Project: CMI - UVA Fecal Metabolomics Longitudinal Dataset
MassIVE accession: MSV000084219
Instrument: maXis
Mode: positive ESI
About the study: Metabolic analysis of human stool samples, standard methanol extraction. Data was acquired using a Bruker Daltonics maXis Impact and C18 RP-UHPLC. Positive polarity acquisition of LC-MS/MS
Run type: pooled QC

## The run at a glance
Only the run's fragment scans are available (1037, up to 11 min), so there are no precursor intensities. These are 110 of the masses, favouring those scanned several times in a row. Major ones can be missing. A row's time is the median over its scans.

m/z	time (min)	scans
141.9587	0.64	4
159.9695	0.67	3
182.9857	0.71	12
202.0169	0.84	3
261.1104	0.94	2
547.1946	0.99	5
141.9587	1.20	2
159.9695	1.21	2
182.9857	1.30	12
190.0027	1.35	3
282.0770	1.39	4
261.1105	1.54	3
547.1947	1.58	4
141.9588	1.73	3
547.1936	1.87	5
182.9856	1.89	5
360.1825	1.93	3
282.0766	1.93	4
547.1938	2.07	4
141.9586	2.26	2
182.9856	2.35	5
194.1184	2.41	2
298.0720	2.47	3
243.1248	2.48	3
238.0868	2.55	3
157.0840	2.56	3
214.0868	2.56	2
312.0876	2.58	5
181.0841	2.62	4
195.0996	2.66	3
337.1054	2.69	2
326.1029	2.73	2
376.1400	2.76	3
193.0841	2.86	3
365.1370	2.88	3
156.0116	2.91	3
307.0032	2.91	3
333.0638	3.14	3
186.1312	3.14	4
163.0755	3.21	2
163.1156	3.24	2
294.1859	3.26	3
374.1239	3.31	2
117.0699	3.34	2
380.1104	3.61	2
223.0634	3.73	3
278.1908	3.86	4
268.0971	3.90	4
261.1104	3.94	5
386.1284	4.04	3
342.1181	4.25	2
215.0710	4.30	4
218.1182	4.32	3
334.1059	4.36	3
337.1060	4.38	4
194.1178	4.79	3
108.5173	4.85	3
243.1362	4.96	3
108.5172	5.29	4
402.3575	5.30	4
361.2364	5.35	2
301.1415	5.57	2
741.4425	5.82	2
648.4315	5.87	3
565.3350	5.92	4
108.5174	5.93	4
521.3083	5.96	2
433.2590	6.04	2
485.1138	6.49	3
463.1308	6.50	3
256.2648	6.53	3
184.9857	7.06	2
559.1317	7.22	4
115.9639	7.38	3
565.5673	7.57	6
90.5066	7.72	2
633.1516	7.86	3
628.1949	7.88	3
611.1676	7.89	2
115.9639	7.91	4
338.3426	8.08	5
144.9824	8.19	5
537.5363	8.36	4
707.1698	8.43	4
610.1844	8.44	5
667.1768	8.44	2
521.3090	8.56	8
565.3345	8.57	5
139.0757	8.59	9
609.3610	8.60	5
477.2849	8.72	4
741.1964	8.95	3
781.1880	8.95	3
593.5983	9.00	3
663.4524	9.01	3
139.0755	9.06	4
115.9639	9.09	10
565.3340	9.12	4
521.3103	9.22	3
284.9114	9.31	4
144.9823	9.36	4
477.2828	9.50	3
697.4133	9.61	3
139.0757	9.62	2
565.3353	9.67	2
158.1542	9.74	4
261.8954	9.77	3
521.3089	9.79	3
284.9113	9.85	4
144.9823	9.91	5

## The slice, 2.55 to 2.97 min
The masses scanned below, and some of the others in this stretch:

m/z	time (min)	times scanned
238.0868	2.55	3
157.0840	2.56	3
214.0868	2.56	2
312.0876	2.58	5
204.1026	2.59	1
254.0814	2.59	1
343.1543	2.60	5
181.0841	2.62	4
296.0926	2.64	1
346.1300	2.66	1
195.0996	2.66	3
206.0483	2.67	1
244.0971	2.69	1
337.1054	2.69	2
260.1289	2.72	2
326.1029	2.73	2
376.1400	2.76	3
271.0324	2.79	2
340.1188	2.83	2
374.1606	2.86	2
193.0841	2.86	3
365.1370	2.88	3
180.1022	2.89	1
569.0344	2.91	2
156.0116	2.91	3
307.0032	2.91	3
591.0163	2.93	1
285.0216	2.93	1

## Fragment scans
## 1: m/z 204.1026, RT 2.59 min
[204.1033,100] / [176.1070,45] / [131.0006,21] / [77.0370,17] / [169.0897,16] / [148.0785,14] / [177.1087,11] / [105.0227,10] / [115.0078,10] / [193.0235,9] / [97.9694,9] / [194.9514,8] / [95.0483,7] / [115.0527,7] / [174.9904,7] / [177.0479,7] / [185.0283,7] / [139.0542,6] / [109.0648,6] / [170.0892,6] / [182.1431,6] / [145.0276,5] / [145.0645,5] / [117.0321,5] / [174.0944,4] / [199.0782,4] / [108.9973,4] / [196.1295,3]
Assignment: Ion formula probably C12H14NO2+.

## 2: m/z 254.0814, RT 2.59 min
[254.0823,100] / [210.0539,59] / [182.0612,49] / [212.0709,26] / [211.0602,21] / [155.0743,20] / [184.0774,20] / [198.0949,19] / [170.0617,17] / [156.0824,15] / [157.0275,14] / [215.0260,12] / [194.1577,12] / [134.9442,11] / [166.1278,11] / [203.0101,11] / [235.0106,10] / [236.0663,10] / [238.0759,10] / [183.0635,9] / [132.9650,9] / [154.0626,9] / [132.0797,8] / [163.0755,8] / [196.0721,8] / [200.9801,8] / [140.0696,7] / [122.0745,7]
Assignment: Likely formula C15H11NO3 ([M+H]+, ion C15H12NO3+).

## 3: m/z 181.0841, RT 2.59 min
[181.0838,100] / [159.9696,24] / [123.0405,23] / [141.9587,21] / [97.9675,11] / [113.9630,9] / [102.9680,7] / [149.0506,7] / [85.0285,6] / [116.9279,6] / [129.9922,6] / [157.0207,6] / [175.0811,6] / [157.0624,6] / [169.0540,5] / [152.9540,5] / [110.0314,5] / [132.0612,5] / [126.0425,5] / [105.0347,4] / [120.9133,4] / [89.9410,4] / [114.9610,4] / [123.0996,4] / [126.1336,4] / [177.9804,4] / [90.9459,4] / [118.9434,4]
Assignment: Ion formula probably C8H14NaO3+. Another ion of the same compound would help confirm this.

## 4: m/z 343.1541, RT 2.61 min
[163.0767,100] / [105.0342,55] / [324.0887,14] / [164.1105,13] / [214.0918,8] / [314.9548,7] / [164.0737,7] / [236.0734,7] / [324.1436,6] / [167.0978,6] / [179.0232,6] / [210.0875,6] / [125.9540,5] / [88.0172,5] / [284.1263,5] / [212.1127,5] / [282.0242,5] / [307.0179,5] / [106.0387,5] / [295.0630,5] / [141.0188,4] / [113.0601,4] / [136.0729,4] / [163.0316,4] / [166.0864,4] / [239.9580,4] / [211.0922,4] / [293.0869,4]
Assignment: Ion formula C20H23O5+; adduct and structure open.

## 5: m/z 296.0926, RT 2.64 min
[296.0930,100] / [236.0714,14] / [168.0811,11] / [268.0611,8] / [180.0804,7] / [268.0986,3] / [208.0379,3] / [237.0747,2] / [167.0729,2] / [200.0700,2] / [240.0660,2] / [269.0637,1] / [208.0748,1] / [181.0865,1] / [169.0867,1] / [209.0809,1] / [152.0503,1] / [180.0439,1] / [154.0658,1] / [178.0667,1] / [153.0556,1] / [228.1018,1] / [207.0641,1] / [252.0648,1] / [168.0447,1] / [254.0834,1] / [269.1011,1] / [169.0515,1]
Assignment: Ion formula probably C17H14NO4+.
Peaks: m/z 152.0503 C11H6N+ | m/z 153.0556 C8H9O3+ | m/z 154.0658 C11H8N+ | m/z 167.0729 C12H9N+• | m/z 168.0811 C12H10N+ | m/z 180.0804 C13H10N+ | m/z 200.0700 C12H10NO2+ (loss of C5H4O2) | m/z 207.0641 C11H11O4+ (loss of C6H3N) | m/z 208.0748 C14H10NO+ (loss of C3H4O3) | m/z 236.0714 C15H10NO2+ (loss of C2H4O2) | m/z 240.0660 C14H10NO3+ (loss of C3H4O) | m/z 268.0611 C15H10NO4+ (loss of C2H4) | m/z 268.0986 C16H14NO3+ (loss of CO) | m/z 296.0930 C17H14NO4+ precursor

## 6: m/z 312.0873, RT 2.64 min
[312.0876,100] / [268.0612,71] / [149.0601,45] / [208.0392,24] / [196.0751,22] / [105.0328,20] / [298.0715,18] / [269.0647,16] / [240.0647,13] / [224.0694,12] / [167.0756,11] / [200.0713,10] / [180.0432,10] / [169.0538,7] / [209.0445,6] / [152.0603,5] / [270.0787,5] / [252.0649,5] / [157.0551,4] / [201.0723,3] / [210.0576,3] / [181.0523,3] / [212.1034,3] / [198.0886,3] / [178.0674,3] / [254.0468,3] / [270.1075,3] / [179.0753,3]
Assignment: Ion formula probably C17H14NO5+.
Peaks: m/z 105.0328 C7H5O+ | m/z 149.0601 C9H9O2+ | m/z 196.0751 C13H10NO+ | m/z 200.0713 C12H10NO2+ | m/z 224.0694 C14H10NO2+ (loss of C3H4O3) | m/z 240.0647 C14H10NO3+ (loss of C3H4O2) | m/z 252.0649 C15H10NO3+ (loss of C2H4O2) | m/z 268.0612 C15H10NO4+ (loss of C2H4O) | m/z 298.0715 C16H12NO5+ (loss of CH2) | m/z 312.0876 C17H14NO5+ precursor

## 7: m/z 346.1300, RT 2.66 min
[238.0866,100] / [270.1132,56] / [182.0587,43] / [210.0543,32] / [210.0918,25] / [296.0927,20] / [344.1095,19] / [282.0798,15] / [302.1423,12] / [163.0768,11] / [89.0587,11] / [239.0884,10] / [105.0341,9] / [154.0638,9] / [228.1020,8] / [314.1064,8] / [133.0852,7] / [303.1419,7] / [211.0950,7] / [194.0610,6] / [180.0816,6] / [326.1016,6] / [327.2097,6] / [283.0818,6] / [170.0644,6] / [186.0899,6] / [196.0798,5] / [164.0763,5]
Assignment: Likely formula C18H19NO6 ([M+H]+, ion C18H20NO6+).
Peaks: m/z 89.0587 C4H9O2+ | m/z 105.0341 C7H5O+ | m/z 133.0852 C6H13O3+ | m/z 180.0816 C13H10N+ | m/z 194.0610 C13H8NO+ | m/z 210.0543 C13H8NO2+ | m/z 210.0918 C14H12NO+ | m/z 228.1020 C14H14NO2+ | m/z 238.0866 C15H12NO2+ | m/z 270.1132 C16H16NO3+ (loss of C2H4O3) | m/z 296.0927 C17H14NO4+

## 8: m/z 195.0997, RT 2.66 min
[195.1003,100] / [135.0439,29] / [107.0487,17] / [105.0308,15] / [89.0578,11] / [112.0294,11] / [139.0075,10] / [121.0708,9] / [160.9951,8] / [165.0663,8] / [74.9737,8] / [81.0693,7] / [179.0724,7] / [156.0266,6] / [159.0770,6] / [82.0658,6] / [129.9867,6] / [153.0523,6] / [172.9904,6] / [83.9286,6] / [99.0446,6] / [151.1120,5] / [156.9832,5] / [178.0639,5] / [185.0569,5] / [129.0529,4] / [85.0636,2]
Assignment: Ion formula probably C9H16NaO3+. A better scan would help confirm this.

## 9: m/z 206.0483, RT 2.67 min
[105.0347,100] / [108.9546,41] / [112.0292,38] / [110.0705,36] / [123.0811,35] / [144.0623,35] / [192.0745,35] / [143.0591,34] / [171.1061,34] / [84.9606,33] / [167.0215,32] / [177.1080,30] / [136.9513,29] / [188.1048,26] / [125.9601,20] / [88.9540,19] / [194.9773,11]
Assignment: No confident formula. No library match.

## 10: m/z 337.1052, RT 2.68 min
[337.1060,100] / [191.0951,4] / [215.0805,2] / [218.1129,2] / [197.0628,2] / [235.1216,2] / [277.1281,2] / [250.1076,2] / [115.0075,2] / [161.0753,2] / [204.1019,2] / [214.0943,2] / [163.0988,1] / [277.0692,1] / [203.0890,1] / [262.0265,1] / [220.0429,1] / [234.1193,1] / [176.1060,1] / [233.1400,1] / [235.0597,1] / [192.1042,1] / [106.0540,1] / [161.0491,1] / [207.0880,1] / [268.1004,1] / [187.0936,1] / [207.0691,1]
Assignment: Ion formula C18H18NaO5+; adduct and structure open. Another ion of the same compound would help confirm this.

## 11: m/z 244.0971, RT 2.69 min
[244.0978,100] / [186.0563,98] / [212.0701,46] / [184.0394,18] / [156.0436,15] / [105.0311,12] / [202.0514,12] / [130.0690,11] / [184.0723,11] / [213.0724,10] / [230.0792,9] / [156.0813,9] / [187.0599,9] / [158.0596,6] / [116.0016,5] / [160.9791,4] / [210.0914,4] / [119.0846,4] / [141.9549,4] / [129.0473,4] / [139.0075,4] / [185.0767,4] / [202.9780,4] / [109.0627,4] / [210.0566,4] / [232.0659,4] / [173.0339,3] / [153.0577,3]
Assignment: Losses from the precursor: CH4O to 212.0701. Small ions: 156.0813 C11H10N+. No confident formula. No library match.

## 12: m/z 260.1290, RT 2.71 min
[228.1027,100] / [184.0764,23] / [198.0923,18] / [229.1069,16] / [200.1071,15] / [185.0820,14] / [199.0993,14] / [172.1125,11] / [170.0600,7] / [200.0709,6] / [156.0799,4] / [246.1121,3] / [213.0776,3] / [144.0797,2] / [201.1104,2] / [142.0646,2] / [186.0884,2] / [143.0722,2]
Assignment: Likely formula C15H17NO3 ([M+H]+, ion C15H18NO3+).
Peaks: m/z 170.0600 C11H8NO+ (loss of C4H10O2) | m/z 172.1125 C12H14N+ (loss of C3H4O3) | m/z 184.0764 C12H10NO+ (loss of C3H8O2) | m/z 198.0923 C13H12NO+ (loss of C2H6O2) | m/z 199.0993 C13H13NO+• | m/z 200.0709 C12H10NO2+ (loss of C3H8O) | m/z 200.1071 C13H14NO+ (loss of C2H4O2) | m/z 228.1027 C14H14NO2+ (loss of CH4O)

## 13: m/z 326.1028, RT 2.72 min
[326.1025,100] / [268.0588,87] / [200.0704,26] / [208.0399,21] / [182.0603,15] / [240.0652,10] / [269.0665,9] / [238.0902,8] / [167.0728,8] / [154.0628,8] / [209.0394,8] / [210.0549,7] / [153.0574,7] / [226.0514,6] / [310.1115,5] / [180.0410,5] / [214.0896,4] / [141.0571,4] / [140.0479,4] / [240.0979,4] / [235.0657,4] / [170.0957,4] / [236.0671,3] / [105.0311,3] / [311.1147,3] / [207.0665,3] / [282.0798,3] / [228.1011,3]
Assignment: Ion formula probably C18H16NO5+.
Peaks: m/z 170.0957 C12H12N+ | m/z 182.0603 C12H8NO+ | m/z 200.0704 C12H10NO2+ | m/z 210.0549 C13H8NO2+ | m/z 240.0652 C14H10NO3+ (loss of C4H6O2) | m/z 268.0588 C15H10NO4+ (loss of C3H6O) | m/z 269.0665 C15H11NO4+• | m/z 326.1025 C18H16NO5+ precursor

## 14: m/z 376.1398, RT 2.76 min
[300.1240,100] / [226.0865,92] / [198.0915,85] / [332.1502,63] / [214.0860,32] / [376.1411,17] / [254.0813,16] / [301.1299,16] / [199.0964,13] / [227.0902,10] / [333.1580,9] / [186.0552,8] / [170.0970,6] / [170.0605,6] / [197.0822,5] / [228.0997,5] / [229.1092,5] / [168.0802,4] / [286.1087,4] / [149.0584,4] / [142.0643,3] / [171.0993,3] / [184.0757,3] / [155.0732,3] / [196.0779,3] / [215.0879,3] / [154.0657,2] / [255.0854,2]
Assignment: Likely formula C19H21NO7 ([M+H]+, ion C19H22NO7+).
Peaks: m/z 168.0802 C12H10N+ | m/z 170.0605 C11H8NO+ | m/z 170.0970 C12H12N+ | m/z 186.0552 C11H8NO2+ | m/z 198.0915 C13H12NO+ | m/z 214.0860 C13H12NO2+ | m/z 226.0865 C14H12NO2+ | m/z 254.0813 C15H12NO3+ | m/z 286.1087 C16H16NO4+ (loss of C3H6O3) | m/z 300.1240 C17H18NO4+ (loss of C2H4O3) | m/z 332.1502 C18H22NO5+ (loss of CO2) | m/z 376.1411 C19H22NO7+ precursor

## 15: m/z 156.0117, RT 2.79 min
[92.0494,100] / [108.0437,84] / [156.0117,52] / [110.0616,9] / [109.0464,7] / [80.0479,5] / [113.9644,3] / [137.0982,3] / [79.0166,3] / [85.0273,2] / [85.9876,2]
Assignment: [M+H-H2O]+ of C6H7NO3S, probably Sulfanilic acid, Nc1ccc(S(=O)(=O)O)cc1.
Peaks: m/z 92.0494 C6H6N+ (*c1ccc(N)cc1) | m/z 108.0437 C6H6NO+ (loss of OS) | m/z 156.0117 C6H6NO2S+ precursor
Ranked candidates for C6H7NO3S [M+H-H2O]+: Sulfanilic acid, Nc1ccc(S(=O)(=O)O)cc1 (85%) | none of these (15%)

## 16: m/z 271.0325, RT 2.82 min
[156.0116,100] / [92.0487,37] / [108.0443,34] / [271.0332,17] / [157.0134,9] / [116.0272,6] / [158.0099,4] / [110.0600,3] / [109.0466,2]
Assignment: C9H10N4O2S2, seen as [M+H]+. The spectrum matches sulfamethizole, Cc1nnc(NS(=O)(=O)c2ccc(N)cc2)s1 (MSI level 2). (Benzenoids > Benzene and substituted derivatives).
Peaks: m/z 92.0487 C6H6N+ (*c1ccc(N)cc1) | m/z 108.0443 C6H6NO+ | m/z 110.0600 C6H8NO+ | m/z 116.0272 C3H6N3S+ | m/z 156.0116 C6H6NO2S+ (*S(=O)(=O)c1ccc(N)cc1) | m/z 271.0332 C9H11N4O2S2+ precursor

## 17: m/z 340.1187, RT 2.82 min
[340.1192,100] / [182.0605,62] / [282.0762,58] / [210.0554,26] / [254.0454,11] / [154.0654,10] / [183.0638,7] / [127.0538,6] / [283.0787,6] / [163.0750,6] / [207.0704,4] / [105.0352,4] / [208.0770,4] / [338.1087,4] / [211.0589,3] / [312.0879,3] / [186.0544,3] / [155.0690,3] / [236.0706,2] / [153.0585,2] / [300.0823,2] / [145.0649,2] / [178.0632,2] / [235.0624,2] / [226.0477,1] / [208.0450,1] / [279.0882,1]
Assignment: Ion formula probably C19H18NO5+.
Peaks: m/z 127.0538 C10H7+ | m/z 154.0654 C11H8N+ | m/z 163.0750 C10H11O2+ | m/z 182.0605 C12H8NO+ | m/z 186.0544 C11H8NO2+ | m/z 208.0770 C14H10NO+ | m/z 210.0554 C13H8NO2+ | m/z 254.0454 C14H8NO4+ (loss of C5H10O) | m/z 282.0762 C16H12NO4+ (loss of C3H6O) | m/z 312.0879 C17H14NO5+ (loss of C2H4) | m/z 340.1192 C19H18NO5+ precursor

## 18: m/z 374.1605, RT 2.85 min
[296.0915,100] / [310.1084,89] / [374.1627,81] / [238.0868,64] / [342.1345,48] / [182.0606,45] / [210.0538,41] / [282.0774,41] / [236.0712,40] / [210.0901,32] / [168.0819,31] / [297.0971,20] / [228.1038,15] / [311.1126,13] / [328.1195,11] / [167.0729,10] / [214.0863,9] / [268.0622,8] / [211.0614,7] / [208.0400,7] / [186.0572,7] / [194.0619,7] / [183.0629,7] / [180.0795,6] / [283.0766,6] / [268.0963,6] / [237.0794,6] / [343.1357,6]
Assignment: Losses from the precursor: CH4O to 342.1345, C2H6O to 328.1195, C6H10O4 to 228.1038. Small ions: 168.0819 C12H10N+. No confident formula. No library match.

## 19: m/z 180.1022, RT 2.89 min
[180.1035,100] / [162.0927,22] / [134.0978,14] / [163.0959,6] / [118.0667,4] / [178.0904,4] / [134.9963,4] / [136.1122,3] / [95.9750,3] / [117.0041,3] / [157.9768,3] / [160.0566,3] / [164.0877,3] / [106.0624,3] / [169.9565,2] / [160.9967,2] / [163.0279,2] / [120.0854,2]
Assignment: Losses from the precursor: CO2 to 136.1122. Small ions: 136.1122 C9H14N+. No confident formula. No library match.

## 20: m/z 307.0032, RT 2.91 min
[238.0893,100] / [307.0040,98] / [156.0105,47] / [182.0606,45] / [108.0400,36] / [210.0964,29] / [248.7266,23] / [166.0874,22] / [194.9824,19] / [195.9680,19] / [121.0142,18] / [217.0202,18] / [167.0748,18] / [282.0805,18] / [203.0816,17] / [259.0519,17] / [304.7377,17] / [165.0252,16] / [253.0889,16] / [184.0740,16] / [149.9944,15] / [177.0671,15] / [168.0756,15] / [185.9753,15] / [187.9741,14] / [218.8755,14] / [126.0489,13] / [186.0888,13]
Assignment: Ion formula C10H9ClN4NaO2S+; adduct and structure open. Another ion of the same compound would help confirm this. Some main peaks are unassigned, so the spectrum may be mixed.

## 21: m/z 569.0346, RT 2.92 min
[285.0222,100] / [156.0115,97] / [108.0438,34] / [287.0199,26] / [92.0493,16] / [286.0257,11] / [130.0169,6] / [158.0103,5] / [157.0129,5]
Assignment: Ion formula C20H19Cl2N8O4S2+; adduct and structure open. Class: Benzene and substituted derivatives.
Peaks: m/z 92.0493 C6H6N+ | m/z 108.0438 C6H6NO+ | m/z 130.0169 C4H5ClN3+

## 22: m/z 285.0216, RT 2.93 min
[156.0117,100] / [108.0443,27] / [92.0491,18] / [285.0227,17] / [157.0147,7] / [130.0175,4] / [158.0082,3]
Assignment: [M+H]+ of C10H9ClN4O2S: Sulfachloropyridazine, Nc1ccc(S(=O)(=O)Nc2ccc(Cl)nn2)cc1. Class: Benzene and substituted derivatives.
Peaks: m/z 92.0491 C6H6N+ (*c1ccc(N)cc1) | m/z 108.0443 C6H6NO+ | m/z 156.0117 C6H6NO2S+ (*S(=O)(=O)c1ccc(N)cc1) | m/z 285.0227 C10H10ClN4O2S+ precursor
Ranked candidates for C10H9ClN4O2S [M+H]+: Sulfachloropyridazine, Nc1ccc(S(=O)(=O)Nc2ccc(Cl)nn2)cc1 (91%) | Sulfaclozine, Nc1ccc(S(=O)(=O)Nc2cncc(Cl)n2)cc1 (4%) | none of these (5%)

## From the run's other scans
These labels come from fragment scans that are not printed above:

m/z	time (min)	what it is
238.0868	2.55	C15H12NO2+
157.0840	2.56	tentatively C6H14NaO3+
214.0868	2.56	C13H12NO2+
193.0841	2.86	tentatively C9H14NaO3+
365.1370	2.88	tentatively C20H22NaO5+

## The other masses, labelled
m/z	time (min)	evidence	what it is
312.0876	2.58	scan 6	tentatively C17H14NO5+
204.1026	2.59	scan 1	tentatively C12H14NO2+
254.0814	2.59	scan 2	probably C15H11NO3 [M+H]+
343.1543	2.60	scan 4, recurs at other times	probably C20H23O5+ (perhaps background, or a peak's tail)
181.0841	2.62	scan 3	tentatively C8H14NaO3+
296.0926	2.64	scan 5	tentatively C17H14NO4+
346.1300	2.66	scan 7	probably C18H19NO6 [M+H]+
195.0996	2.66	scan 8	tentatively C9H16NaO3+
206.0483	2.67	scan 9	unassigned
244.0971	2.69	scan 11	unassigned
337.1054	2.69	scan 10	probably C18H18NaO5+
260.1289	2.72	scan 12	probably C15H17NO3 [M+H]+
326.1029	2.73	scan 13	tentatively C18H16NO5+
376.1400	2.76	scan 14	probably C19H21NO7 [M+H]+
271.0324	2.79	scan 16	putatively sulfamethizole, C9H10N4O2S2 [M+H]+, often an added standard
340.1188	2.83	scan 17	tentatively C19H18NO5+
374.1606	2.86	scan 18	unassigned
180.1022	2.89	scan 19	unassigned
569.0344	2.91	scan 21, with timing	probably [2M+H]+ of the molecule that gives 285.0216 (Sulfachloropyridazine), often an added standard
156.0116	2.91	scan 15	likely Sulfanilic acid, C6H7NO3S [M+H-H2O]+, usually a lab contaminant
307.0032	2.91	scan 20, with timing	probably [M+Na]+ of the molecule that gives 285.0216 (Sulfachloropyridazine), often an added standard
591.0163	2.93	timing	probably [2M+Na]+ of the molecule that gives 285.0216 (Sulfachloropyridazine), often an added standard
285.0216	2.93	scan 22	Sulfachloropyridazine, C10H9ClN4O2S [M+H]+, often an added standard

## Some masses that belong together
- At 2.93 min, 4 masses probably come from one molecule, Sulfachloropyridazine (C10H9ClN4O2S), often an added standard: 285.0216 [M+H]+, 307.0032 [M+Na]+, 569.0344 [2M+H]+ and 591.0163 [2M+Na]+.